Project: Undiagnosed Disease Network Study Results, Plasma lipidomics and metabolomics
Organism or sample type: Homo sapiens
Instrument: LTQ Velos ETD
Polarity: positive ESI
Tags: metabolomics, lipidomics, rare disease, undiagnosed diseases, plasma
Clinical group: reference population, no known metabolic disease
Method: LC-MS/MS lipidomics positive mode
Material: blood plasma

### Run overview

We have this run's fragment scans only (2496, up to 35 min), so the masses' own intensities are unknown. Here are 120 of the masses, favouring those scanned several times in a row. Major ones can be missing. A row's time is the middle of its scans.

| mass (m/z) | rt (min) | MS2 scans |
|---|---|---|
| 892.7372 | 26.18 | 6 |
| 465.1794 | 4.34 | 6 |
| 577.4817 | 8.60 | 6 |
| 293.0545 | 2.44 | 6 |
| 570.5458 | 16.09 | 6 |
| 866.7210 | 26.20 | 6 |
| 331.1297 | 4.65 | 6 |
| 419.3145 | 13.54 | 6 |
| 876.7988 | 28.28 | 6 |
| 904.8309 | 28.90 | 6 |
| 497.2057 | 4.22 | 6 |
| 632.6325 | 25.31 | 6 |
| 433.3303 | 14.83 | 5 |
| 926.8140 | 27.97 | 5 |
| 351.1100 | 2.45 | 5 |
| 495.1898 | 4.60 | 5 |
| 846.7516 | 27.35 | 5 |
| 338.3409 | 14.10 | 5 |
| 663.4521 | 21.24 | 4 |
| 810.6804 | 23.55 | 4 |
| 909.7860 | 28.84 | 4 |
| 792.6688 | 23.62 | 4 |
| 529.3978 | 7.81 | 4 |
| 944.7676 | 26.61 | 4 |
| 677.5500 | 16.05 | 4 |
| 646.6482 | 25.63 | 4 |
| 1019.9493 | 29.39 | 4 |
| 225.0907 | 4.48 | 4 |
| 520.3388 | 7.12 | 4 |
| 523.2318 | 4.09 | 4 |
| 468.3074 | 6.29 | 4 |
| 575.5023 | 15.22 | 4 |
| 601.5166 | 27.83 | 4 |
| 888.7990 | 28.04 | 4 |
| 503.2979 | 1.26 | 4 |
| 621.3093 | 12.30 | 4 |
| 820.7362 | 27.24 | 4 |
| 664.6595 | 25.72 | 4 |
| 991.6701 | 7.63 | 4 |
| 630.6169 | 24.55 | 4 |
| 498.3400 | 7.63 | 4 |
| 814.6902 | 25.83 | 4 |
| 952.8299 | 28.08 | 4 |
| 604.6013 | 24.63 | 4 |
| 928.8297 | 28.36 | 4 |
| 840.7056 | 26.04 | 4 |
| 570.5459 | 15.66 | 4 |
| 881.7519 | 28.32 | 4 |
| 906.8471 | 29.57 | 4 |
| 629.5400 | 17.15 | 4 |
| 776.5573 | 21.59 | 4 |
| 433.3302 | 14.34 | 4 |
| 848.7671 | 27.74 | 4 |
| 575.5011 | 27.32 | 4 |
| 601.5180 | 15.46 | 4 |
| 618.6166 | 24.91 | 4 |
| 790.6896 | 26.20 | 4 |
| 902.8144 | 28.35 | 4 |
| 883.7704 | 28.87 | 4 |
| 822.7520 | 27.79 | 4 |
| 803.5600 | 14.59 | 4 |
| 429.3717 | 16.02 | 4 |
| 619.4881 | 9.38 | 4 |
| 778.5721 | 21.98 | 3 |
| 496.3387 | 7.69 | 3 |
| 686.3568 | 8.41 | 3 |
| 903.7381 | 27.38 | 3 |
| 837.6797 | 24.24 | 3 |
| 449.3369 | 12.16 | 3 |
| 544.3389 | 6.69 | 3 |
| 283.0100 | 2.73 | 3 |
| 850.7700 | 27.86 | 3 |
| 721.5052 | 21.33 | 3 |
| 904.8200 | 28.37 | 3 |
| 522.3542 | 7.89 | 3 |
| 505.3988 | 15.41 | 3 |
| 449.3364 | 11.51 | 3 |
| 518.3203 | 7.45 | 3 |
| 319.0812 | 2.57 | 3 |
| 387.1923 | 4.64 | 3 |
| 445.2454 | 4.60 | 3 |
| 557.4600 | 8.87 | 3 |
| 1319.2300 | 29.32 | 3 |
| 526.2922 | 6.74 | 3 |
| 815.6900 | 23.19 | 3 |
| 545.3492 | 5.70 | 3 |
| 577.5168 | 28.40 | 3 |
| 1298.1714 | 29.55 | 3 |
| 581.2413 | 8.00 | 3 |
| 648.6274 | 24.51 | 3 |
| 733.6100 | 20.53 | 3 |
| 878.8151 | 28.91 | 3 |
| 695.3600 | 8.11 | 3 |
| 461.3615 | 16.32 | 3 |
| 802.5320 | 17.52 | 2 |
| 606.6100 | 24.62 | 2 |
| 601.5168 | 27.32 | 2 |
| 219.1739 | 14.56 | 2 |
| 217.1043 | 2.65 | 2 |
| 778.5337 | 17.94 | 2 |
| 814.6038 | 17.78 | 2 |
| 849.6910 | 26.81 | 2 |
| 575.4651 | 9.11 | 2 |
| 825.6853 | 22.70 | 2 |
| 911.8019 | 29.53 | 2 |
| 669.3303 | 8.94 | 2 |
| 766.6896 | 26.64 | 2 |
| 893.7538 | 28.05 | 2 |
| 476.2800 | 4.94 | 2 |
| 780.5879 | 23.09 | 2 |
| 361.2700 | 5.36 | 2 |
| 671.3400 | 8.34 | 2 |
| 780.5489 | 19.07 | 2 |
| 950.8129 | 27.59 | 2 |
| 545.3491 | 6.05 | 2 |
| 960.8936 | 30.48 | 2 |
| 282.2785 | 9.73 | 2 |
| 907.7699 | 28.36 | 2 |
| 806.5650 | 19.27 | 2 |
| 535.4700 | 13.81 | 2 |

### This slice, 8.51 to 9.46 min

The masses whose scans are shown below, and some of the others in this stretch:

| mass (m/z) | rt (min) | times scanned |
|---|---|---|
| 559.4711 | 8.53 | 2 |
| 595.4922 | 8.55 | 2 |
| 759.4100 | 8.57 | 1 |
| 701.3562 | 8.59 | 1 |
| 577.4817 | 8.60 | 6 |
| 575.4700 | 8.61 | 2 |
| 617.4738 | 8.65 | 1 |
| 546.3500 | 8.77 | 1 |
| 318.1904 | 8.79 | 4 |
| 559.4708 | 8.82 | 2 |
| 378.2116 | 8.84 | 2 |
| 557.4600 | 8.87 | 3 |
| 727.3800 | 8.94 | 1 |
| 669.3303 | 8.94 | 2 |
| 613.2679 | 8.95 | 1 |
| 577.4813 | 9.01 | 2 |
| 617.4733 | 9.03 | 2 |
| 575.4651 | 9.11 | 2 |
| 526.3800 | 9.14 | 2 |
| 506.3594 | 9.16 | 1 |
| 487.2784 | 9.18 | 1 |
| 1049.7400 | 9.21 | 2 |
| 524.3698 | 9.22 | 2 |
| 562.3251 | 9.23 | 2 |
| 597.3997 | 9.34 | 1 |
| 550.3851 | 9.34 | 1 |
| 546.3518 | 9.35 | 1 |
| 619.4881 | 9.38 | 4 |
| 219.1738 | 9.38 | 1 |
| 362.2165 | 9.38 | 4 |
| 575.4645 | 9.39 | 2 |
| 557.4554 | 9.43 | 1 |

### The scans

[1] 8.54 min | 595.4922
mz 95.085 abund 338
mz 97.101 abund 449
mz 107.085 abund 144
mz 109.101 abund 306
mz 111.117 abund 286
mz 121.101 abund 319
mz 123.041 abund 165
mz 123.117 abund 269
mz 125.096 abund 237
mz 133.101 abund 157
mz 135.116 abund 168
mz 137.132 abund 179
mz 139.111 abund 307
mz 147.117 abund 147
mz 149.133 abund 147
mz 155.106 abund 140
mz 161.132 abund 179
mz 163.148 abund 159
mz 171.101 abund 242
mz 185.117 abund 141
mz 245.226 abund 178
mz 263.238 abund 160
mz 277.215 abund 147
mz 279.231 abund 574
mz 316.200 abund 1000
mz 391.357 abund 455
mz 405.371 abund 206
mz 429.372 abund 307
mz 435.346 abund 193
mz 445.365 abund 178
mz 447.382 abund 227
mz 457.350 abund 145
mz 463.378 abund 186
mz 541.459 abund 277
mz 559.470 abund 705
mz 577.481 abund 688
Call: Best ion formula, uncertain: C36H67O6+. This ion alone may not settle the call. (p = 0.89).
Assigned peaks: m/z 577.481 C36H65O5+; m/z 559.470 C36H63O4+; m/z 541.459 C36H61O3+; m/z 463.378 C29H51O4+; m/z 457.350 C26H49O6+; m/z 447.382 C29H51O3+; m/z 435.346 C27H47O4+; m/z 405.371 C27H49O2+; m/z 391.357 C26H47O2+; m/z 279.231 C18H31O2+; m/z 277.215 C18H29O2+; m/z 245.226 C18H29+; m/z 185.117 C10H17O3+; m/z 171.101 C9H15O3+; m/z 163.148 C12H19+; m/z 161.132 C12H17+; m/z 155.106 C9H15O2+; m/z 149.133 C11H17+; m/z 147.117 C11H15+; m/z 139.111 C9H15O+; m/z 137.132 C10H17+; m/z 135.116 C10H15+; m/z 133.101 C10H13+; m/z 125.096 C8H13O+; m/z 123.117 C9H15+; m/z 121.101 C9H13+; m/z 111.117 C8H15+; m/z 109.101 C8H13+; m/z 107.085 C8H11+; m/z 97.101 C7H13+; m/z 95.085 C7H11+

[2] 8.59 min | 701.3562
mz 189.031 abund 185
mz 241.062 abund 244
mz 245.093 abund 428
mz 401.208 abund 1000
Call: Best ion formula, uncertain: C35H59O10P2+. (p = 0.75).
Assigned peaks: m/z 401.208 C20H34O6P+; m/z 245.093 C11H18O4P+; m/z 241.062 C11H14O4P+; m/z 189.031 C7H10O4P+

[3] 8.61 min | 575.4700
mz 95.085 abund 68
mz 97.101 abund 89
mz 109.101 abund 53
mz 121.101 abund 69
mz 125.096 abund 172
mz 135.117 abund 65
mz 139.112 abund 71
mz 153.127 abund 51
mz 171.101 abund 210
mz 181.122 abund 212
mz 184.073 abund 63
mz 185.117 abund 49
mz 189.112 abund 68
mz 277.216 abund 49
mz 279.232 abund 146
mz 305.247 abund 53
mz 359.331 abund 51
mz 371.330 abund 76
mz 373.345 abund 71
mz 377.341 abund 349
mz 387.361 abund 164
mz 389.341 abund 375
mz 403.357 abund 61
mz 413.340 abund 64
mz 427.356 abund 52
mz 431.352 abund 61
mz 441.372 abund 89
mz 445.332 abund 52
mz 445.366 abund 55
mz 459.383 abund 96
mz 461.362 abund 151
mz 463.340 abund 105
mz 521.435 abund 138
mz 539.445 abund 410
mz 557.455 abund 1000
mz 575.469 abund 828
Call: Fragments with one fitting formula: 171.101 C9H15O3+, 153.127 C10H17O+, 139.112 C9H15O+, 135.117 C10H15+, 125.096 C8H13O+, 121.101 C9H13+, 109.101 C8H13+, 97.101 C7H13+, 95.085 C7H11+. Formula: undetermined. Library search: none.

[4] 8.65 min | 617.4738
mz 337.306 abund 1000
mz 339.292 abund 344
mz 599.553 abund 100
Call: Best ion formula, uncertain: C36H66NaO6+. This scan alone may not settle the call. (p = 0.88).
Assigned peaks: m/z 337.306 C20H42NaO2+

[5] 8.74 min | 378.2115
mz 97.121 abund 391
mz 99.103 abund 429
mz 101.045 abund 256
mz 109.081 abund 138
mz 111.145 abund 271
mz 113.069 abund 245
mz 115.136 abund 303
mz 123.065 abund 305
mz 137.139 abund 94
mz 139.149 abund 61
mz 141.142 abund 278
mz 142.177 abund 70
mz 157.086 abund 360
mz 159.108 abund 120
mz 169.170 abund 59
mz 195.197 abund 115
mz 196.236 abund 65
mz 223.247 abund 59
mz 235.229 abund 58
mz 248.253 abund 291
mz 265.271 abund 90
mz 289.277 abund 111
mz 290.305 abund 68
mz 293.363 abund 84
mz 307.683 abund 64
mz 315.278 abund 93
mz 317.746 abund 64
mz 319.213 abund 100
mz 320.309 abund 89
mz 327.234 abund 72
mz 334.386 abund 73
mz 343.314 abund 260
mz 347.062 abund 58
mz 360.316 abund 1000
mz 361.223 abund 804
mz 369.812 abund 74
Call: Best ion formula, uncertain: C17H32NO8+. This scan alone may not settle the call.

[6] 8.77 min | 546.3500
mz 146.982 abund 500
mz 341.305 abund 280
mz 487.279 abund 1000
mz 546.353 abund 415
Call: Likely the lipid LPC 18:0 (C26H54NO7P, [M+Na]+). (p = 0.74).
Assigned peaks: m/z 546.353 C26H54NNaO7P+ precursor; m/z 487.279 C23H45NaO7P+; m/z 341.305 C21H41O3+; m/z 146.982 C2H5NaO4P+

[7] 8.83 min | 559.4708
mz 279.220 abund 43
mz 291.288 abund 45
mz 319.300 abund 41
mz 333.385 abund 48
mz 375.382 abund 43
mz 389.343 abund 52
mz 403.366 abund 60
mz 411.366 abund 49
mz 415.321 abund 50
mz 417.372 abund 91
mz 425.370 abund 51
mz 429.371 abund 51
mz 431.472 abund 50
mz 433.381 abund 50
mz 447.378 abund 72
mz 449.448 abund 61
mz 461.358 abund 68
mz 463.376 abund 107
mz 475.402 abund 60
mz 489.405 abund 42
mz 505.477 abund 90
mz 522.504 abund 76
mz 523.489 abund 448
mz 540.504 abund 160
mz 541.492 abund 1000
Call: Ion formula C36H63O4+; adduct and structure open. This scan alone may not settle the call.

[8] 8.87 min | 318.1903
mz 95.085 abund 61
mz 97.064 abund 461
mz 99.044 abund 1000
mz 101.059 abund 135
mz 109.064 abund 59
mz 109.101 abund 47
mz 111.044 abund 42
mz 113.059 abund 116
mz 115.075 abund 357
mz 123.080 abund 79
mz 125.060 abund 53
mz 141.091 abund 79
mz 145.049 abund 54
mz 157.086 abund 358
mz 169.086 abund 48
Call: Likely formula C15H24O6 ([M+NH4]+, ion C15H28NO6+). (p = 0.88).
Assigned peaks: m/z 169.086 C9H13O3+; m/z 157.086 C8H13O3+; m/z 145.049 C6H9O4+; m/z 141.091 C8H13O2+; m/z 125.060 C7H9O2+; m/z 123.080 C8H11O+; m/z 115.075 C6H11O2+; m/z 113.059 C6H9O2+; m/z 111.044 C6H7O2+; m/z 109.101 C8H13+; m/z 109.064 C7H9O+; m/z 101.059 C5H9O2+; m/z 99.044 C5H7O2+; m/z 97.064 C6H9O+; m/z 95.085 C7H11+
Candidates for C15H24O6 [M+NH4]+, with the chance of each: CC=COC1C(C2COC(C)(C)O2)OC2OC(C)(C)OC21 0.11; none of these 0.89

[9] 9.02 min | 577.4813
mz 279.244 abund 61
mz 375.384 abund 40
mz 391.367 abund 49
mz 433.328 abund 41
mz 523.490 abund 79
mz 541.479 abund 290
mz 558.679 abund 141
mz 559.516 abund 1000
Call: Ion formula C36H65O5+; adduct and structure open. This scan alone may not settle the call. Some main peaks are unassigned, so the spectrum may be mixed.

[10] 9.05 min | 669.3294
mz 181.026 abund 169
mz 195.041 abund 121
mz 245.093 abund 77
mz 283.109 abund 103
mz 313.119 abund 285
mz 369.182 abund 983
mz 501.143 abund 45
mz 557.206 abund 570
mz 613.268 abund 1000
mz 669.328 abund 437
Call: Neutral losses: C4H8 to 613.268. Formula candidates: C41H46N2NaO5+, score 0.16. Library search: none.

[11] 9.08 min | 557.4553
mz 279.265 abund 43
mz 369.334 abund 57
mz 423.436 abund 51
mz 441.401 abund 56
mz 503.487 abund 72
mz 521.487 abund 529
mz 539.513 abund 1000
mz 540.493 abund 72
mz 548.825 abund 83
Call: Best ion formula, uncertain: C36H61O4+.

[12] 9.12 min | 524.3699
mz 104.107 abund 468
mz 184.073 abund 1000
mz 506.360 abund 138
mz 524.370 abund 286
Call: [M+H]+ of LPC 18:0, C26H54NO7P (rule-based lipid annotation).
Assigned peaks: m/z 524.370 C26H55NO7P+ precursor; m/z 506.360 C26H53NO6P+; m/z 184.073 C5H15NO4P+; m/z 104.107 C5H14NO+

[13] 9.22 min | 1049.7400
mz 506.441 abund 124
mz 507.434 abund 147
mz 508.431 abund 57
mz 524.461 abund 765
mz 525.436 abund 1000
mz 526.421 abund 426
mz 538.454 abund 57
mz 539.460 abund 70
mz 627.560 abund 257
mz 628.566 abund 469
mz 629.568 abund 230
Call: Ion formula C52H109N2O14P2+; adduct and structure open. What was isolated is the M+2 isotope of that ion.

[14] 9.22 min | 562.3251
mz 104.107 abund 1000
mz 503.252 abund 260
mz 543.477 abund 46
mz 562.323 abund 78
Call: Appears at about the same time as scan 12, and together they fit one molecule, C26H54NO7P, as [M+H]+ there and [M+K]+ here. Tentatively the lipid LPC 18:0 (C26H54NO7P, [M+K]+). (p = 0.68).
Assigned peaks: m/z 562.323 C26H54KNO7P+ precursor; m/z 503.252 C23H45KO7P+; m/z 104.107 C5H14NO+

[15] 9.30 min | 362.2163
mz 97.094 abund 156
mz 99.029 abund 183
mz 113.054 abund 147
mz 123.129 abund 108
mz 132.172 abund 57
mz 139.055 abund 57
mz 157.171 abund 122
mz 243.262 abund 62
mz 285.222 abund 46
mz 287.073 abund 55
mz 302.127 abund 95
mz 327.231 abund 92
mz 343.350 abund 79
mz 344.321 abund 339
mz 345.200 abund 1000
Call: Ion formula C17H32NO7+; adduct and structure open. This scan alone may not settle the call.

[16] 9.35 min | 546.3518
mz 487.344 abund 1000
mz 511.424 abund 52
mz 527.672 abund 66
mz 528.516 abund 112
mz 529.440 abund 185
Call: Best ion formula, uncertain: C26H54NNaO7P+. This scan alone may not settle the call.

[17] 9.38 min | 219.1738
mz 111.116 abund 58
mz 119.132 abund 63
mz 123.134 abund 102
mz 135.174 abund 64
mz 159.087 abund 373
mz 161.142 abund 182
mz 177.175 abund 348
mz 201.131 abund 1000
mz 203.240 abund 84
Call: Ion formula C15H23O+; adduct and structure open. This scan alone may not settle the call. Some main peaks are unassigned, so the spectrum may be mixed.

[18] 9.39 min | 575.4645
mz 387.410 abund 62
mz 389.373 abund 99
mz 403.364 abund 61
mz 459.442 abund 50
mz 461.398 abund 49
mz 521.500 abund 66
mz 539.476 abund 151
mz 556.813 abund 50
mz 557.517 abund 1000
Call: Ion formula C36H63O5+; adduct and structure open. This scan alone may not settle the call.

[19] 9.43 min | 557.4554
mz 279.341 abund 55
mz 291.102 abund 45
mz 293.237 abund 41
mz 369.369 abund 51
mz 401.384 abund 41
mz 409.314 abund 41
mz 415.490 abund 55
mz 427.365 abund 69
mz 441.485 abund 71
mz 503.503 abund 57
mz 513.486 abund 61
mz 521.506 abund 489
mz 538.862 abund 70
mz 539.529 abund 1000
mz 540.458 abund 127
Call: Best ion formula, uncertain: C36H61O4+.

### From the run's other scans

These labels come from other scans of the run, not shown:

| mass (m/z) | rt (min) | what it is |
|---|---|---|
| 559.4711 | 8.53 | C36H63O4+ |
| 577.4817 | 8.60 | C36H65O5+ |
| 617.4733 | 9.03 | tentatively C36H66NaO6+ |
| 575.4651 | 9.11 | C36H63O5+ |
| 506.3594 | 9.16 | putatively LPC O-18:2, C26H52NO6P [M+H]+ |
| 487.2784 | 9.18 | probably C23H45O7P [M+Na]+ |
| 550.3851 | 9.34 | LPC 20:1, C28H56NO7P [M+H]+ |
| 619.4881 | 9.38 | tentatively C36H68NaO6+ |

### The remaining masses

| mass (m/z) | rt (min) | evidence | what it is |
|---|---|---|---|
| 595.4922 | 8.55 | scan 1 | tentatively C36H67O6+ |
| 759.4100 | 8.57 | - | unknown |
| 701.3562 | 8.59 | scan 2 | tentatively C35H59O10P2+ |
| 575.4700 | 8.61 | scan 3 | unknown |
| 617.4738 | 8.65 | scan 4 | tentatively C36H66NaO6+ |
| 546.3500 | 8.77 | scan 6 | likely LPC 18:0, C26H54NO7P [M+Na]+ |
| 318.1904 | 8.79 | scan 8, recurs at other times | probably C15H24O6 [M+NH4]+ (perhaps background, or a peak's tail) |
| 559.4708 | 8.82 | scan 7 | probably C36H63O4+ |
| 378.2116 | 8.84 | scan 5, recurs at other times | tentatively C17H32NO8+ (perhaps background, or a peak's tail) |
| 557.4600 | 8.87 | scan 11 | tentatively C36H61O4+ |
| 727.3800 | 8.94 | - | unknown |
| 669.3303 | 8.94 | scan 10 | unknown |
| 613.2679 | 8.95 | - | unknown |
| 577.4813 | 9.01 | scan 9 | probably C36H65O5+ (the spectrum may be mixed) |
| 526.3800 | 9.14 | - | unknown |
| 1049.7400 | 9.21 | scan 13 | perhaps an isotope peak of C52H109N2O14P2+ |
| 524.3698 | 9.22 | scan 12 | LPC 18:0, C26H54NO7P [M+H]+ |
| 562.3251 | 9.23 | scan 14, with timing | probably [M+K]+ of the molecule that gives 524.3698 (LPC 18:0) |
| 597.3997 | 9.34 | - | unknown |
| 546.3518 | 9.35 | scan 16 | tentatively C26H54NNaO7P+ |
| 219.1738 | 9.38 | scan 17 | probably C15H23O+ (the spectrum may be mixed) |
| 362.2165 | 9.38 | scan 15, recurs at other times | probably C17H32NO7+ (perhaps background, or a peak's tail) |
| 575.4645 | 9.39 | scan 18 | probably C36H63O5+ |
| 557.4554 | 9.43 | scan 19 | tentatively C36H61O4+ |

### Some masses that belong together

- At 9.22 min, 2 masses probably come from one molecule, LPC 18:0 (C26H54NO7P): 524.3698 [M+H]+ and 562.3251 [M+K]+.